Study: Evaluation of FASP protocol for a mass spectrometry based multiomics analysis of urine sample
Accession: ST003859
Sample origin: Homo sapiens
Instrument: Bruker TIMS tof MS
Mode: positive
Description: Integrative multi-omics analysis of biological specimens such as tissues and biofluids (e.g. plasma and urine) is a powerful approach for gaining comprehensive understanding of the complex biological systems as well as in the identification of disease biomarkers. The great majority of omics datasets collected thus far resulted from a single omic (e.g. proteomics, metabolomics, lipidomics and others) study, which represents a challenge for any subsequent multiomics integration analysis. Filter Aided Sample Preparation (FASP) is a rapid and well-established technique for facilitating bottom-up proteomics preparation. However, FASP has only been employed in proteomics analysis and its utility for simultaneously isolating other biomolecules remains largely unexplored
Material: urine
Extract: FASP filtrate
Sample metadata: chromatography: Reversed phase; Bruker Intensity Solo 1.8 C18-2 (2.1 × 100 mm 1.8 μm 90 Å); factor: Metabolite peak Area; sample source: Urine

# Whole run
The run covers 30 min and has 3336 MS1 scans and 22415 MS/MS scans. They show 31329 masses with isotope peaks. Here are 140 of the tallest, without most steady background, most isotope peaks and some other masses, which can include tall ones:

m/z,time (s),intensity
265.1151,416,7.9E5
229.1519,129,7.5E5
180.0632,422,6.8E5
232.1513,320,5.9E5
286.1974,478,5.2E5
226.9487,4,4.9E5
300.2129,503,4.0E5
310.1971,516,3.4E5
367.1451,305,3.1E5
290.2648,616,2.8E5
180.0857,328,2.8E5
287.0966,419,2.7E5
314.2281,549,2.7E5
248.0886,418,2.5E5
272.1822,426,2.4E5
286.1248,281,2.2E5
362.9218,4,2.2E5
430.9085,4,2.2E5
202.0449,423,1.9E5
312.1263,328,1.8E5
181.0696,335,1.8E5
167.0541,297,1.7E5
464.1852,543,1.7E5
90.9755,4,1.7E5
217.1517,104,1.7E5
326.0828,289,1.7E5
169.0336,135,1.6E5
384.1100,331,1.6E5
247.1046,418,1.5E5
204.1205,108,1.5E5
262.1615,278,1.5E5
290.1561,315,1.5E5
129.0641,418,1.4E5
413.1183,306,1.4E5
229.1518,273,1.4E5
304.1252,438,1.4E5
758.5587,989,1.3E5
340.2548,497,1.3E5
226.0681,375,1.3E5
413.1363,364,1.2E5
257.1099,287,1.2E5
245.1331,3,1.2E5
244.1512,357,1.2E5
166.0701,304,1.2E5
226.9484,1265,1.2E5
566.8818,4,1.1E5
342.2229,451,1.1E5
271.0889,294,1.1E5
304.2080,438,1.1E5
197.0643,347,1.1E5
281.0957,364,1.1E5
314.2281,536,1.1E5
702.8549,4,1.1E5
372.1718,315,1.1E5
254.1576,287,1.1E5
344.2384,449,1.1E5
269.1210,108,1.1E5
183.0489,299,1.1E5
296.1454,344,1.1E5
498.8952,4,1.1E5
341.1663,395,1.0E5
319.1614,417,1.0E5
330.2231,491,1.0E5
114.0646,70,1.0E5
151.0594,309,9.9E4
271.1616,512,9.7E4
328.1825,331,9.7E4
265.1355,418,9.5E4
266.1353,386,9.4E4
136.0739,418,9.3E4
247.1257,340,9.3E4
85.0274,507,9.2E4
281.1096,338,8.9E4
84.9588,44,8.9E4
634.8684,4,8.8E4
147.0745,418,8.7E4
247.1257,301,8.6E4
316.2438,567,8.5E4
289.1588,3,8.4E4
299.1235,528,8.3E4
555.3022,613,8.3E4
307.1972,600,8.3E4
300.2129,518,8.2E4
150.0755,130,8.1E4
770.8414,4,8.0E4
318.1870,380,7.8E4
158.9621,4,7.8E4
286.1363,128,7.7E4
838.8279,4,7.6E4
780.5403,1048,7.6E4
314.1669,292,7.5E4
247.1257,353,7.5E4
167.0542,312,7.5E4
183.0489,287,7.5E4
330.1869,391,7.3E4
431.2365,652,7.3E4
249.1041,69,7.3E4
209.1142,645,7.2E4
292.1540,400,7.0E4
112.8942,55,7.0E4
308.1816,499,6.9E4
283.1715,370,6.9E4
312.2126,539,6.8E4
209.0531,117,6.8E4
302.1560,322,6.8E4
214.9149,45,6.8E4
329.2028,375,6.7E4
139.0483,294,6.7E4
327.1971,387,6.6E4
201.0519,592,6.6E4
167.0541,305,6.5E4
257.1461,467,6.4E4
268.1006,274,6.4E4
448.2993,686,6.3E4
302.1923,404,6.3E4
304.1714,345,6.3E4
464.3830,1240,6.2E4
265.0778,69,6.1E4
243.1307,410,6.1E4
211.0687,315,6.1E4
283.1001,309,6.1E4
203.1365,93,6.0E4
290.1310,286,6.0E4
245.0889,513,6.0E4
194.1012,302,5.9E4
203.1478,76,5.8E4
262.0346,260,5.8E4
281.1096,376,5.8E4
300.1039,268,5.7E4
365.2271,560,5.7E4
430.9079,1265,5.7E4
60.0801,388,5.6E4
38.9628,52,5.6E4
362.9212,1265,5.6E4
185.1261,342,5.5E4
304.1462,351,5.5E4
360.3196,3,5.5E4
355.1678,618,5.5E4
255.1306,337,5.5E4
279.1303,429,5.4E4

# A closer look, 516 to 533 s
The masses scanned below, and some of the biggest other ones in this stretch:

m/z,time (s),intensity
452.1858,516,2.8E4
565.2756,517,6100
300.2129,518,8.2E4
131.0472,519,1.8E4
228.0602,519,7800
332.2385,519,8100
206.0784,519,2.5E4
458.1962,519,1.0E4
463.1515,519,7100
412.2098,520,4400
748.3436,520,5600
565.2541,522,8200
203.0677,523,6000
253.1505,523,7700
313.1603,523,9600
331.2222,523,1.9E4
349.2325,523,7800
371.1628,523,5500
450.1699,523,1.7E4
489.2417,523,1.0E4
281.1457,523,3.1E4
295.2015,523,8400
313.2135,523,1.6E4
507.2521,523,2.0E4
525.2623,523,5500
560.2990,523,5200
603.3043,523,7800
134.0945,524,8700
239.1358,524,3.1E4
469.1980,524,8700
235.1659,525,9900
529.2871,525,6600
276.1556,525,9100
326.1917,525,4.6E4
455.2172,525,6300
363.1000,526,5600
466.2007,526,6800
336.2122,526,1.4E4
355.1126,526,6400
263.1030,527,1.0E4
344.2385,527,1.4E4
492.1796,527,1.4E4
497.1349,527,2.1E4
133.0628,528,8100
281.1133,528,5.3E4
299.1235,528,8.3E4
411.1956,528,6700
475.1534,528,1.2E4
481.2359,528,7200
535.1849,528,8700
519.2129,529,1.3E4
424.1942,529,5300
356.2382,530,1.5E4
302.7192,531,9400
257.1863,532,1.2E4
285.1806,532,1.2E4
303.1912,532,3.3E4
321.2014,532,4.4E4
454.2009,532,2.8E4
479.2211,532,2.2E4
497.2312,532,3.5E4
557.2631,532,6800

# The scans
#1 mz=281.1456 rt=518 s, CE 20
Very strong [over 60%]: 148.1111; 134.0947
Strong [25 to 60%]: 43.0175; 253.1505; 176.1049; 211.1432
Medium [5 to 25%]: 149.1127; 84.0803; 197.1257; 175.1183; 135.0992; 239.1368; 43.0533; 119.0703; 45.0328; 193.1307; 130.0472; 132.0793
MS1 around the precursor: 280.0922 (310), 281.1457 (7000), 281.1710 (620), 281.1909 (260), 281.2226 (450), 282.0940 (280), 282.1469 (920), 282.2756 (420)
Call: Ion formula C14H21N2O4+; adduct and structure open. Likely class: Carboxylic acids and derivatives. This scan alone may not settle the call.
Peak formulas, by exact mass:
43.0175 = C2H3O+
43.0533 = C3H7+
45.0328 = C2H5O+
84.0803 = C5H10N+
119.0703 = C5H11O3+
132.0793 = C9H10N+
134.0947 = C9H12N+
148.1111 = C10H14N+
176.1049 = C11H14NO+
193.1307 = C11H17N2O+ (loss of C3H4O3)
197.1257 = C10H17N2O2+ (loss of C4H4O2)
211.1432 = C11H19N2O2+ (loss of C3H2O2)
239.1368 = C12H19N2O3+ (loss of C2H2O)
253.1505 = C13H21N2O3+ (loss of CO)
Structure candidates for C14H20N2O4 [M+H]+, most likely first:
CC(=O)NC(CCCCn1c(C)ccc1C=O)C(=O)O (in silico): 0.11
CC(=O)NC1C=CC(CCC(NC(C)=O)C(=O)O)C=C1: 0.07
CC(=O)NC(CCCCn1cccc1C(C)=O)C(=O)O (in silico): 0.03
something else: 0.79

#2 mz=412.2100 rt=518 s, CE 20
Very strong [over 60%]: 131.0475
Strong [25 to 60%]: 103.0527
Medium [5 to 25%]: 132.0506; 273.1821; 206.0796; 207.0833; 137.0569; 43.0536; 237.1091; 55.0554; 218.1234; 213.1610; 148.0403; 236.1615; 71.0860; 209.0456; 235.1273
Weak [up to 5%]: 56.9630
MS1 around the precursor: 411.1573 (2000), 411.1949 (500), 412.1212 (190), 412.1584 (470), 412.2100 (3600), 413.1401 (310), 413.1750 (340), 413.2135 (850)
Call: By mass alone: 71.0860 C5H11+, 55.0554 C4H7+, 43.0536 C3H7+. Formula: undetermined. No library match.

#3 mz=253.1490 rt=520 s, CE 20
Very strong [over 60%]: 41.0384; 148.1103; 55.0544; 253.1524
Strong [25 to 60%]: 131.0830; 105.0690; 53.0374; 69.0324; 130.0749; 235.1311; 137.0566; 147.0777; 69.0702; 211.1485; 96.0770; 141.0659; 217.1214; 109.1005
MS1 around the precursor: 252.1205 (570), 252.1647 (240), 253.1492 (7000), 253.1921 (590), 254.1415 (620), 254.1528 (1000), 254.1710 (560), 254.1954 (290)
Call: Appears at about the same time as scan 1, whose fragments include this mass, so it may be a piece formed before the scan. Going by this scan only: By mass alone: 69.0702 C5H9+, 55.0544 C4H7+, 41.0384 C3H5+. Formula: undetermined. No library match.

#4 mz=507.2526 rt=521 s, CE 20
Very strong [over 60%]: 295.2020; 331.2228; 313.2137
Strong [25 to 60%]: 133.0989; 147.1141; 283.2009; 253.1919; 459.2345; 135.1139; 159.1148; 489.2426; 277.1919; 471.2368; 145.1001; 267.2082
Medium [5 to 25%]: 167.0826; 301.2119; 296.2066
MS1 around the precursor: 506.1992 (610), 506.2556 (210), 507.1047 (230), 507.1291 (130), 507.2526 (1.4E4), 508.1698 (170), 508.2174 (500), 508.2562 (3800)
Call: Ion formula C27H39O9+; adduct and structure open. Likely class: Steroids and steroid derivatives.
Peak formulas, by exact mass:
133.0989 = C10H13+
145.1001 = C11H13+
159.1148 = C12H15+
253.1919 = C19H25+
267.2082 = C20H27+
277.1919 = C21H25+
283.2009 = C20H27O+
295.2020 = C21H27O+
301.2119 = C20H29O2+
313.2137 = C21H29O2+
331.2228 = C21H31O3+
459.2345 = C26H35O7+ (loss of CH4O2)
471.2368 = C27H35O7+ (loss of 2 H2O)
489.2426 = C27H37O8+ (loss of H2O)
Structure candidates, most likely first:
Cortolone-3-glucuronide, CC12CC(OC3OC(C(=O)O)C(O)C(O)C3O)CCC1CCC1C2C(=O)CC2(C)C1CCC2(O)C(O)CO as [M+H-2H2O]+: 0.18
CC12CCC(OC3OC(C(=O)O)C(O)C(O)C3O)CC1CCC1C2C(O)CC2(C)C1CCC2(O)C(=O)CO as [M+H-2H2O]+: 0.11
CC12CC(=O)C3C(CCC4CC(OC5OC(C(=O)O)C(O)C(O)C5O)CCC43C)C1CCC2C(=O)CO as [M+H-H2O]+: 0.06
CC12CC(=O)C3C(CCC4CC(O)CCC43C)C1CCC2C(=O)COC1OC(C(=O)O)C(O)C(O)C1O as [M+H-H2O]+: 0.04
something else: 0.61

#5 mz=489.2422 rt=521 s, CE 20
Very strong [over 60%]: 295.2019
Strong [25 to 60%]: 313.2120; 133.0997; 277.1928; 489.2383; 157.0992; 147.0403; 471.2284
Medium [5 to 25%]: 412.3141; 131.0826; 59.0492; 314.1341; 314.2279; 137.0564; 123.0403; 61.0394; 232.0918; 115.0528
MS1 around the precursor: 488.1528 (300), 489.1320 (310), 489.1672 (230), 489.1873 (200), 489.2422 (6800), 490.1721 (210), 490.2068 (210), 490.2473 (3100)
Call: Appears at about the same time as scan 4, whose fragments include this mass, so it may be a piece broken off in the ion source. From this scan alone: Best ion formula, uncertain: C27H37O8+. Another ion of the same compound would help confirm this.
Peak formulas, by exact mass:
59.0492 = C3H7O+
115.0528 = C9H7+
133.0997 = C10H13+
157.0992 = C12H13+
277.1928 = C21H25+
295.2019 = C21H27O+
313.2120 = C21H29O2+

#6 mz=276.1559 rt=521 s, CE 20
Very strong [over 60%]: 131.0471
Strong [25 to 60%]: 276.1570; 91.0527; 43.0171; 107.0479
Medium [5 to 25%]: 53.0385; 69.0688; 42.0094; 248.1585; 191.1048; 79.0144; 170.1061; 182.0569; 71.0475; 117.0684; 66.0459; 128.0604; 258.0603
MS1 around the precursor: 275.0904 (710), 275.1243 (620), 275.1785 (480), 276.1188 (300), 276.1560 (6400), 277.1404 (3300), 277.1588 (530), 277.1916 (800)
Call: Ion formula C16H22NO3+; adduct and structure open. This scan alone may not settle the call.
Peak formulas, by exact mass:
43.0171 = C2H3O+
53.0385 = C4H5+
69.0688 = C5H9+
71.0475 = C4H7O+
91.0527 = C7H7+
107.0479 = C7H7O+
117.0684 = C9H9+
131.0471 = C9H7O+
191.1048 = C12H15O2+ (loss of C4H7NO)
276.1570 = C16H22NO3+ (precursor)
Structure candidates for C16H21NO3 [M+H]+, most likely first:
rolipram, COc1ccc(C2CNC(=O)C2)cc1OC1CCCC1: 0.29
something else: 0.71

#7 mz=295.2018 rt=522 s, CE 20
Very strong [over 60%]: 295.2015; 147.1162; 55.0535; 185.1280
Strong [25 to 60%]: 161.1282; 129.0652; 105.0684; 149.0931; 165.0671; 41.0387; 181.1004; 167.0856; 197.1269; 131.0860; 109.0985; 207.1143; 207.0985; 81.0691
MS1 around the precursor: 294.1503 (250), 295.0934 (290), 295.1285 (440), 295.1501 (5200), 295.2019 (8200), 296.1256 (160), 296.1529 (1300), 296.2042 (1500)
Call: Appears at about the same time as scan 4, which has this ion among its fragments, so it may be a piece formed before the scan. From this scan alone: Ion formula C21H27O+; adduct and structure open. Possibly formed in the source. Much of the strong signal is not assigned to this ion.

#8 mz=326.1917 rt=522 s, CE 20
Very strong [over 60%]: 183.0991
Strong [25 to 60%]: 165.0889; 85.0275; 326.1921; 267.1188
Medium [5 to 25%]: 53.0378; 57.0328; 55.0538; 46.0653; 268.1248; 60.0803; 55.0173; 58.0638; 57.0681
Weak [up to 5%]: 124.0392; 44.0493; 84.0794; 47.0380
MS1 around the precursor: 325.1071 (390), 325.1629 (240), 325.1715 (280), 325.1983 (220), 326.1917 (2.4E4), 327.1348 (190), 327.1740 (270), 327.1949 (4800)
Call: Best ion formula, uncertain: C17H28NO5+.
Peak formulas, by exact mass:
44.0493 = C2H6N+
46.0653 = C2H8N+
53.0378 = C4H5+
55.0173 = C3H3O+
55.0538 = C4H7+
57.0328 = C3H5O+
57.0681 = C4H9+
58.0638 = C3H8N+
60.0803 = C3H10N+
84.0794 = C5H10N+
85.0275 = C4H5O2+
124.0392 = C6H6NO2+
165.0889 = C10H13O2+
183.0991 = C10H15O3+
267.1188 = C14H19O5+ (loss of C3H9N)
326.1921 = C17H28NO5+ (precursor)

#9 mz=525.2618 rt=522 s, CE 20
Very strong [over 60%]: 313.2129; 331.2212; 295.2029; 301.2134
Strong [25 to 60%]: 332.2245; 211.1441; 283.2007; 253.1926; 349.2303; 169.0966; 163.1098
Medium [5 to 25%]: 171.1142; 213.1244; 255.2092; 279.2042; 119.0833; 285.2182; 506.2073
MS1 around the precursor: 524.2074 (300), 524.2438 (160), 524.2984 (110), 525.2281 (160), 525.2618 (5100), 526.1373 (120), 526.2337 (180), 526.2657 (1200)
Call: Best ion formula, uncertain: C27H41O10+. This scan alone may not settle the call.
Peak formulas, by exact mass:
119.0833 = C9H11+
163.1098 = C11H15O+
171.1142 = C13H15+
213.1244 = C15H17O+
253.1926 = C19H25+
255.2092 = C19H27+
285.2182 = C20H29O+
295.2029 = C21H27O+
301.2134 = C20H29O2+
313.2129 = C21H29O2+
331.2212 = C21H31O3+
Structure candidates for C27H40O10 [M+H]+, most likely first:
CC12CC(=O)C3C(CCC4CC(OC5OC(C(=O)O)C(O)C(O)C5O)CCC43C)C1CCC2C(=O)CO: 0.13
something else: 0.87

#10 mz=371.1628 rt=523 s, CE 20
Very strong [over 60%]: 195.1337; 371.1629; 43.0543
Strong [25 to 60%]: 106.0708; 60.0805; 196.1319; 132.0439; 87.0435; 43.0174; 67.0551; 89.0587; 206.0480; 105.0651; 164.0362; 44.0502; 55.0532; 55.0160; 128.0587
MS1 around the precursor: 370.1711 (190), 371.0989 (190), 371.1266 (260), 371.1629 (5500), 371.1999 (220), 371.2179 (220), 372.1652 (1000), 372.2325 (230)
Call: Neutral losses: C6H8O6 to 195.1337. By mass alone: 89.0587 C4H9O2+, 87.0435 C4H7O2+, 67.0551 C5H7+, 60.0805 C3H10N+, 55.0532 C4H7+, 55.0160 C3H3O+, 44.0502 C2H6N+, 43.0543 C3H7+, 43.0174 C2H3O+. Formula: undetermined. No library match.

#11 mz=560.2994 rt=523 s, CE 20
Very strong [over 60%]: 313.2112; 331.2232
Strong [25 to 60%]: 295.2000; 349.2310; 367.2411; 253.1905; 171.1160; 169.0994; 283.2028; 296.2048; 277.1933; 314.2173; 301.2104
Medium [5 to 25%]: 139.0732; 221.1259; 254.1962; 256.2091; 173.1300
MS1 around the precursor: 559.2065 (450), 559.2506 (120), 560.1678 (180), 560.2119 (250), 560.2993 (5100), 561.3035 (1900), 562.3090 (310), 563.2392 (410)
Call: Best ion formula, uncertain: C27H46NO11+. Another ion of the same compound would help confirm this.
Peak formulas, by exact mass:
139.0732 = C8H11O2+
169.0994 = C13H13+
171.1160 = C13H15+
173.1300 = C13H17+
277.1933 = C21H25+
283.2028 = C20H27O+
296.2048 = C13H30NO6+
331.2232 = C21H31O3+

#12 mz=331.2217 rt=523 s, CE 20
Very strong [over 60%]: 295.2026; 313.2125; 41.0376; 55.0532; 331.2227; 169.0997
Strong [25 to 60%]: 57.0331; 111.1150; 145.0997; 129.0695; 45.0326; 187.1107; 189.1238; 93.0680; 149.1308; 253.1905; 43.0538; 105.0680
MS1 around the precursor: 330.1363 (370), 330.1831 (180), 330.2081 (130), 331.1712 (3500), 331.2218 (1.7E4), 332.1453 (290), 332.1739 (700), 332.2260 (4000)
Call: Ion formula C21H31O3+; adduct and structure open. This scan alone may not settle the call.
Peak formulas, by exact mass:
41.0376 = C3H5+
43.0538 = C3H7+
45.0326 = C2H5O+
55.0532 = C4H7+
57.0331 = C3H5O+
93.0680 = C7H9+
105.0680 = C8H9+
111.1150 = C8H15+
129.0695 = C10H9+
145.0997 = C11H13+
149.1308 = C11H17+
169.0997 = C13H13+
187.1107 = C13H15O+
295.2026 = C21H27O+ (loss of 2 H2O)
313.2125 = C21H29O2+ (loss of H2O)
331.2227 = C21H31O3+ (precursor)
Structure candidates for C21H30O3 [M+H]+, most likely first:
Bezisterim, C#CC1(O)CCC2C3C(O)C=C4CC(O)CCC4(C)C3CCC21C: 0.05
CC12CCC3C(CCC4CC5OC(=O)CC5CC43C)C1CCC2=O: 0.05
something else: 0.90

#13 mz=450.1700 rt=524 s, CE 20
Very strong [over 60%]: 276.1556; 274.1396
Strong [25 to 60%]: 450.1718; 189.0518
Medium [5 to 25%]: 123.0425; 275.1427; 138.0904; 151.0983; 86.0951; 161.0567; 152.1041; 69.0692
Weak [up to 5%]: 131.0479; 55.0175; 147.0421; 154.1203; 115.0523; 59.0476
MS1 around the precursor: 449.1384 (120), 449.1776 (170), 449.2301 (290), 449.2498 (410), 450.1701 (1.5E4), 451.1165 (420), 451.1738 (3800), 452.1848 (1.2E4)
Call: Best ion formula, uncertain: C22H28NO9+.
Peak formulas, by exact mass:
55.0175 = C3H3O+
69.0692 = C5H9+
86.0951 = C5H12N+
123.0425 = C7H7O2+
131.0479 = C9H7O+
138.0904 = C8H12NO+
147.0421 = C9H7O2+
154.1203 = C9H16NO+
189.0518 = C11H9O3+
450.1718 = C22H28NO9+ (precursor)

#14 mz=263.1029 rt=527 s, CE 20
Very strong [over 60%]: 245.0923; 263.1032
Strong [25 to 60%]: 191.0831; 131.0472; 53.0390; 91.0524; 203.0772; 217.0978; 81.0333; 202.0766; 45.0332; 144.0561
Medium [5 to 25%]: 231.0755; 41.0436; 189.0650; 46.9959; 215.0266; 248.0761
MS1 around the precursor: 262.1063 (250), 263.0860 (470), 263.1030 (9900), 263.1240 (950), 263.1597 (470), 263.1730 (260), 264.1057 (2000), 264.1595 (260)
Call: Best ion formula, uncertain: C18H15O2+. Another ion of the same compound would help confirm this.

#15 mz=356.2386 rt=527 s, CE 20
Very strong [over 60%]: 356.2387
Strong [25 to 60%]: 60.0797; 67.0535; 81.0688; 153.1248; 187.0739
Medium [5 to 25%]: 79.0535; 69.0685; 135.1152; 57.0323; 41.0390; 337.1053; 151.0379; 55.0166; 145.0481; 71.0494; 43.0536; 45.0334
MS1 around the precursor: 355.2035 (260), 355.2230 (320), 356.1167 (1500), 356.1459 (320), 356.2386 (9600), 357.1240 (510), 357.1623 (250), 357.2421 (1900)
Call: Best ion formula, uncertain: C19H34NO5+. This scan alone may not settle the call.
Peak formulas, by exact mass:
41.0390 = C3H5+
43.0536 = C3H7+
45.0334 = C2H5O+
55.0166 = C3H3O+
57.0323 = C3H5O+
60.0797 = C3H10N+
67.0535 = C5H7+
69.0685 = C5H9+
71.0494 = C4H7O+
79.0535 = C6H7+
81.0688 = C6H9+
135.1152 = C10H15+
145.0481 = C6H9O4+
151.0379 = C8H7O3+
153.1248 = C10H17O+
187.0739 = C12H11O2+
356.2387 = C19H34NO5+ (precursor)

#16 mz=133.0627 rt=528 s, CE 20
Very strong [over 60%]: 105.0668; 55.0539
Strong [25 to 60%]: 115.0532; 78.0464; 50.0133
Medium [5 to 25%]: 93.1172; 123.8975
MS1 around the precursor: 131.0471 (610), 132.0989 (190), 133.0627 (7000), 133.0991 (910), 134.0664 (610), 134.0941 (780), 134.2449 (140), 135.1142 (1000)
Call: Best ion formula, uncertain: C9H9O+. This scan alone may not settle the call.

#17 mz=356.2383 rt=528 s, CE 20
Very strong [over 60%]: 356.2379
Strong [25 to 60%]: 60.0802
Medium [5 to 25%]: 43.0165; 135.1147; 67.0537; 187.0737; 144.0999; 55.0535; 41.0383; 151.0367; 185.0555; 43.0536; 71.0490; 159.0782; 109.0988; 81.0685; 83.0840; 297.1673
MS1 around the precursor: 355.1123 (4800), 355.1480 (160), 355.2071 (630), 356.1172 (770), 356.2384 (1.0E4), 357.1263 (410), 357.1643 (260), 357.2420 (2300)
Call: Best ion formula, uncertain: C19H34NO5+. This scan alone may not settle the call.
Peak formulas, by exact mass:
41.0383 = C3H5+
43.0165 = C2H3O+
43.0536 = C3H7+
55.0535 = C4H7+
60.0802 = C3H10N+
67.0537 = C5H7+
71.0490 = C4H7O+
81.0685 = C6H9+
83.0840 = C6H11+
109.0988 = C8H13+
135.1147 = C10H15+
144.0999 = C7H14NO2+
151.0367 = C8H7O3+
159.0782 = C11H11O+
187.0737 = C12H11O2+
297.1673 = C16H25O5+ (loss of C3H9N)
356.2379 = C19H34NO5+ (precursor)

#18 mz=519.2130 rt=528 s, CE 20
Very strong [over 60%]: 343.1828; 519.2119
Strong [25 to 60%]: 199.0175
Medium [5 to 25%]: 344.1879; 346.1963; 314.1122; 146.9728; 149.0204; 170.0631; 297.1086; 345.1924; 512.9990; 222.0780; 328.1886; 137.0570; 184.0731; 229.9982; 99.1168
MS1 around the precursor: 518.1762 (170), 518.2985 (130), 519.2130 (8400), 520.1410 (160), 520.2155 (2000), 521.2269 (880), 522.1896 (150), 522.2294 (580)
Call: Best ion formula, uncertain: C25H36NaO10+. This scan alone may not settle the call.
Peak formulas, by exact mass:
99.1168 = C7H15+
137.0570 = C6H10NaO2+
149.0204 = C6H6NaO3+
297.1086 = C16H18NaO4+
343.1828 = C19H28NaO4+
345.1924 = C17H29O7+
519.2119 = C25H36NaO10+ (precursor)

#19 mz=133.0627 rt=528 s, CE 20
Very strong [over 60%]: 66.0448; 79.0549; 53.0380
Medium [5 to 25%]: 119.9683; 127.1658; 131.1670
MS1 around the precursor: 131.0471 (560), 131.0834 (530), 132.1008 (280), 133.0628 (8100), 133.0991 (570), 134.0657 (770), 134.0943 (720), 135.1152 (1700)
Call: C9H9O+; most likely C9H8O as [M+H]+. No structure assigned. This scan alone may not settle the call.
Peak formulas, by exact mass:
53.0380 = C4H5+ (loss of C5H4O)
79.0549 = C6H7+ (loss of C3H2O)
Structure candidates for C9H8O [M+H]+, most likely first:
2-methylbenzofuran, Cc1cc2ccccc2o1: 0.32
something else: 0.68

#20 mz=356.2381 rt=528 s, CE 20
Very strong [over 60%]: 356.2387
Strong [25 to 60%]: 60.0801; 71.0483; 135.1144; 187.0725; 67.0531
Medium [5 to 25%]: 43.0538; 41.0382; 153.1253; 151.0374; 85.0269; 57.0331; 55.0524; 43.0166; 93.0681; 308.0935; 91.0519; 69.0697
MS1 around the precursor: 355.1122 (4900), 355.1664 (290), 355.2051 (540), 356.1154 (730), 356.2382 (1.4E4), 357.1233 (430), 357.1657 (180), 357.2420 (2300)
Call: Best ion formula, uncertain: C19H34NO5+. This scan alone may not settle the call.
Peak formulas, by exact mass:
41.0382 = C3H5+
43.0166 = C2H3O+
43.0538 = C3H7+
55.0524 = C4H7+
57.0331 = C3H5O+
60.0801 = C3H10N+
67.0531 = C5H7+
69.0697 = C5H9+
71.0483 = C4H7O+
85.0269 = C4H5O2+
91.0519 = C7H7+
93.0681 = C7H9+
135.1144 = C10H15+
151.0374 = C8H7O3+
153.1253 = C10H17O+
187.0725 = C12H11O2+
356.2387 = C19H34NO5+ (precursor)

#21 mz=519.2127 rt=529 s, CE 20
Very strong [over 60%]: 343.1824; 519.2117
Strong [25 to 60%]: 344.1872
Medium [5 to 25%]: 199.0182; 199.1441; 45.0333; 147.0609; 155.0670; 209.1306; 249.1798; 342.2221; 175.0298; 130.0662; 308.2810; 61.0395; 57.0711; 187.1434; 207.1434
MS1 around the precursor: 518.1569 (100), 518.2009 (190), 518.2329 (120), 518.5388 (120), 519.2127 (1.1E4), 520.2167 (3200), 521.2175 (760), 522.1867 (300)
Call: Best ion formula, uncertain: C25H36NaO10+. This scan alone may not settle the call.
Peak formulas, by exact mass:
45.0333 = C2H5O+
57.0711 = C4H9+
155.0670 = C6H12NaO3+
249.1798 = C14H26NaO2+
343.1824 = C19H28NaO4+
519.2117 = C25H36NaO10+ (precursor)

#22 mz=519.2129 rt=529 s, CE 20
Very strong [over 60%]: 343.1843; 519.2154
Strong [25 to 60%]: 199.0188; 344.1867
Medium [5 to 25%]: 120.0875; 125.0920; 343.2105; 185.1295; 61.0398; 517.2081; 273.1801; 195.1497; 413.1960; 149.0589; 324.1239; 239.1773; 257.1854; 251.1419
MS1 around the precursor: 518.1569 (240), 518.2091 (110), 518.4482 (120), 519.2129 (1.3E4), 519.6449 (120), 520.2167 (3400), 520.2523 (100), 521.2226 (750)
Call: Best ion formula, uncertain: C25H36NaO10+. This scan alone may not settle the call.
Peak formulas, by exact mass:
125.0920 = C6H14NaO+
149.0589 = C9H9O2+
257.1854 = C16H26NaO+
273.1801 = C16H26NaO2+
343.1843 = C19H28NaO4+
519.2154 = C25H36NaO10+ (precursor)

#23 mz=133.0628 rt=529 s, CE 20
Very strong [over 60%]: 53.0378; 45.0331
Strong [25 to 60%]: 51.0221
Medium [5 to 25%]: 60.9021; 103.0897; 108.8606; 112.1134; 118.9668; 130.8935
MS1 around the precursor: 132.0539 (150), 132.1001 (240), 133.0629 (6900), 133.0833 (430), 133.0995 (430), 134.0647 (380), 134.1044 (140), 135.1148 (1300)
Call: Ion formula C9H9O+; adduct and structure open. This scan alone may not settle the call.
Peak formulas, by exact mass:
45.0331 = C2H5O+ (loss of C7H4)
51.0221 = C4H3+ (loss of C5H6O)
53.0378 = C4H5+ (loss of C5H4O)
Structure candidates for C9H8O [M+H]+, most likely first:
2-methylbenzofuran, Cc1cc2ccccc2o1: 0.37
3-cyclopenta-2,4-dien-1-ylfuran, C1=CC(c2ccoc2)C=C1: 0.09
4-ethynylcyclohexa-1,5-diene-1-carbaldehyde, C#CC1C=CC(C=O)=CC1: 0.06
something else: 0.48

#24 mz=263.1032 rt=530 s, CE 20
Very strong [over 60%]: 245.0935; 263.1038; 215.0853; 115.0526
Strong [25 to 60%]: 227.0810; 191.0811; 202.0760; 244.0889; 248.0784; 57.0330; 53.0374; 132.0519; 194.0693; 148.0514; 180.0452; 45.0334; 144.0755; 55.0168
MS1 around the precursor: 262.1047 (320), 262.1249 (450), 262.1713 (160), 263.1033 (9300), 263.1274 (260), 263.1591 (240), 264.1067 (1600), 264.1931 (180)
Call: Best ion formula, uncertain: C18H15O2+. Another ion of the same compound would help confirm this.
Peak formulas, by exact mass:
45.0334 = C2H5O+
53.0374 = C4H5+
55.0168 = C3H3O+
57.0330 = C3H5O+
115.0526 = C9H7+
215.0853 = C17H11+ (loss of CH4O2)
245.0935 = C18H13O+ (loss of H2O)
263.1038 = C18H15O2+ (precursor)

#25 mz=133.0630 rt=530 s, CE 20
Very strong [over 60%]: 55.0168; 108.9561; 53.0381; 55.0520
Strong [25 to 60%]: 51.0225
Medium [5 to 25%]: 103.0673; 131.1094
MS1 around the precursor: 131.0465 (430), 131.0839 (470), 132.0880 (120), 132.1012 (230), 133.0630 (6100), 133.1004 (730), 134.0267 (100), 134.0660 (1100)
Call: Best ion formula, uncertain: C9H9O+. This scan alone may not settle the call.
Peak formulas, by exact mass:
51.0225 = C4H3+ (loss of C5H6O)
53.0381 = C4H5+ (loss of C5H4O)
55.0168 = C3H3O+ (loss of C6H6)
Structure candidates for C9H8O [M+H]+, most likely first:
tetracyclo[4.3.0.02,4.03,9]non-7-en-5-one, O=C1C2C=CC3C2C2C1C32: 0.16
4-methylidene-7H-1-benzofuran, C=C1C=CCc2occc21: 0.08
OCC1=CC=CC1=C1C=C1: 0.07
tricyclo[4.2.1.02,5]nona-3,7-dien-9-one, O=C1C2C=CC1C1C=CC21: 0.04
something else: 0.65

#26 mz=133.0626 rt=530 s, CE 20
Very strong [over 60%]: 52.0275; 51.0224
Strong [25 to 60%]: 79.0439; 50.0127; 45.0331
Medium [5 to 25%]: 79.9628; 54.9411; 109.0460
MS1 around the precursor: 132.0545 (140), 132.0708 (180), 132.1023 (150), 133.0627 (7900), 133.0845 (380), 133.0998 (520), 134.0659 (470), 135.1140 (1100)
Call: Ion formula C9H9O+; adduct and structure open. This scan alone may not settle the call. Much of the strong signal is not assigned to this ion.

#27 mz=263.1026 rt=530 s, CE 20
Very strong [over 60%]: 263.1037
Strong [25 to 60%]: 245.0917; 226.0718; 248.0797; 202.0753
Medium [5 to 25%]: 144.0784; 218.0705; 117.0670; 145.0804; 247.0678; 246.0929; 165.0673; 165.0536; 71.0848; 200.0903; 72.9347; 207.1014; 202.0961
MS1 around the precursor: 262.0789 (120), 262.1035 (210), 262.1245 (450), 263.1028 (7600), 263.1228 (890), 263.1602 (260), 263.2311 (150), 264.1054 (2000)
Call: Best ion formula, uncertain: C18H15O2+. Another ion of the same compound would help confirm this.

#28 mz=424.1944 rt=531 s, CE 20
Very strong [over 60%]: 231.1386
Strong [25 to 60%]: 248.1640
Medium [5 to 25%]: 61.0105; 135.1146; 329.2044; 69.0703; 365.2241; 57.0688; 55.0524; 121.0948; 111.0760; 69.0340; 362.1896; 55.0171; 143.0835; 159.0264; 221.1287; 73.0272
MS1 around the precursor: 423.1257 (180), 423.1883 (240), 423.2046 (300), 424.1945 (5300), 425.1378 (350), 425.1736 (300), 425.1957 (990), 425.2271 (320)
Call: Neutral losses: C6H8O6 to 248.1640. By mass alone: 121.0948 C4H13N2O2+, 73.0272 C3H5O2+, 69.0703 C5H9+, 57.0688 C4H9+, 55.0524 C4H7+, 55.0171 C3H3O+. Formula: undetermined. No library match.

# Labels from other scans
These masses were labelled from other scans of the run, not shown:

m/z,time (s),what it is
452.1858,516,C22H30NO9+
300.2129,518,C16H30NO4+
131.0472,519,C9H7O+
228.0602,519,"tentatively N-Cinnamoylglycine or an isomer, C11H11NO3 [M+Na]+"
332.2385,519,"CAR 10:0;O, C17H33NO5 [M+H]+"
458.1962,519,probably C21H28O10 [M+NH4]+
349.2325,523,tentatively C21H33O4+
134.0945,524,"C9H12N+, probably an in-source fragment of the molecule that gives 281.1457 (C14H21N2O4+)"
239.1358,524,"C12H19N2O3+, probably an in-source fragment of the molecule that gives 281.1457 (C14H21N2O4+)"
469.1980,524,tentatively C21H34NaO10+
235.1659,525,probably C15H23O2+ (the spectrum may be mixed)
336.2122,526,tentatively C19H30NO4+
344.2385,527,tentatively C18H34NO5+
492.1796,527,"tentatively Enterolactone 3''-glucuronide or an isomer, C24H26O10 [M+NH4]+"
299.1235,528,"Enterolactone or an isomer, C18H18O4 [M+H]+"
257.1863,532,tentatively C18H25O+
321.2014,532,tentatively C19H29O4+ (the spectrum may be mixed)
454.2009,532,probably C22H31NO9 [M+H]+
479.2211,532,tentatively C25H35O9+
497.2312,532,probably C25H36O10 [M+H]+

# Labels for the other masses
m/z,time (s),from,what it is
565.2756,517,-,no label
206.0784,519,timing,probably [M+H]+ of the molecule that gives 228.0602 (tentatively N-Cinnamoylglycine or an isomer)
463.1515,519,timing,probably [M+Na]+ of the molecule that gives 458.1962 (C21H28O10)
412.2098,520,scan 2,no label
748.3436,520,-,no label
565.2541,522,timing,probably [M+Na]+ of the molecule that gives 560.2990 (tentatively C27H42O11)
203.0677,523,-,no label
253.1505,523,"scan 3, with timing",probably an in-source fragment of the molecule that gives 281.1457 (C14H21N2O4+)
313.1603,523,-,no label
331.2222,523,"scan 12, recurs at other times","probably C21H31O3+ (perhaps background, or a peak's tail)"
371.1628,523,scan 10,no label
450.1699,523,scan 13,tentatively C22H28NO9+
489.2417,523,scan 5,tentatively C27H37O8+
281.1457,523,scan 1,probably C14H21N2O4+
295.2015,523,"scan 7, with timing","C21H27O+, probably an in-source fragment of the molecule that gives 560.2990 (tentatively C27H42O11)"
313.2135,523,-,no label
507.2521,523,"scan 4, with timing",probably [M+H-2H2O]+ of the molecule that gives 560.2990 (tentatively C27H42O11)
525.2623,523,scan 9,tentatively C27H41O10+
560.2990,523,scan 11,"tentatively C27H46NO11+, which with 565.2541, 507.2521 and 295.2015 fits [M+NH4]+ of C27H42O11"
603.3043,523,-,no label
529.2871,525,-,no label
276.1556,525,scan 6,probably C16H22NO3+
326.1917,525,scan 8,tentatively C17H28NO5+
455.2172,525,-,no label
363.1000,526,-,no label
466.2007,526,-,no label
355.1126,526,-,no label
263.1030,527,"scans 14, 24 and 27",tentatively C18H15O2+
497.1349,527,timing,probably [M+Na]+ of the molecule that gives 492.1796 (tentatively Enterolactone 3''-glucuronide or an isomer)
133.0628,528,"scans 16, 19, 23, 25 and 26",probably C9H8O [M+H]+
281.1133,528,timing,probably [M+H-H2O]+ of the molecule that gives 299.1235 (Enterolactone or an isomer)
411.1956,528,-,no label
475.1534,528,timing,probably [M+H]+ of the molecule that gives 492.1796 (tentatively Enterolactone 3''-glucuronide or an isomer)
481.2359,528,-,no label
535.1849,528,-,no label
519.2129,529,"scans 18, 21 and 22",tentatively C25H36NaO10+
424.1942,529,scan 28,no label
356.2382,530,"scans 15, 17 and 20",tentatively C19H34NO5+
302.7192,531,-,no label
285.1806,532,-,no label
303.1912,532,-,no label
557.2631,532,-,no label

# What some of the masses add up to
- At 519 s, 2 masses probably come from one molecule, tentatively N-Cinnamoylglycine or an isomer (C11H11NO3): 228.0602 [M+Na]+ and 206.0784 [M+H]+.
- At 519 s, 2 masses probably come from one molecule, C21H28O10: 458.1962 [M+NH4]+ and 463.1515 [M+Na]+.
- At 523 s, 4 masses probably come from one molecule, C27H42O11: 560.2990 [M+NH4]+, 565.2541 [M+Na]+, 507.2521 [M+H-2H2O]+ and 295.2015 fragment.
- At 527 s, 3 masses probably come from one molecule, tentatively Enterolactone 3''-glucuronide or an isomer (C24H26O10): 492.1796 [M+NH4]+, 475.1534 [M+H]+ and 497.1349 [M+Na]+.
- At 528 s, 2 masses probably come from one molecule, Enterolactone or an isomer (C18H18O4): 299.1235 [M+H]+ and 281.1133 [M+H-H2O]+.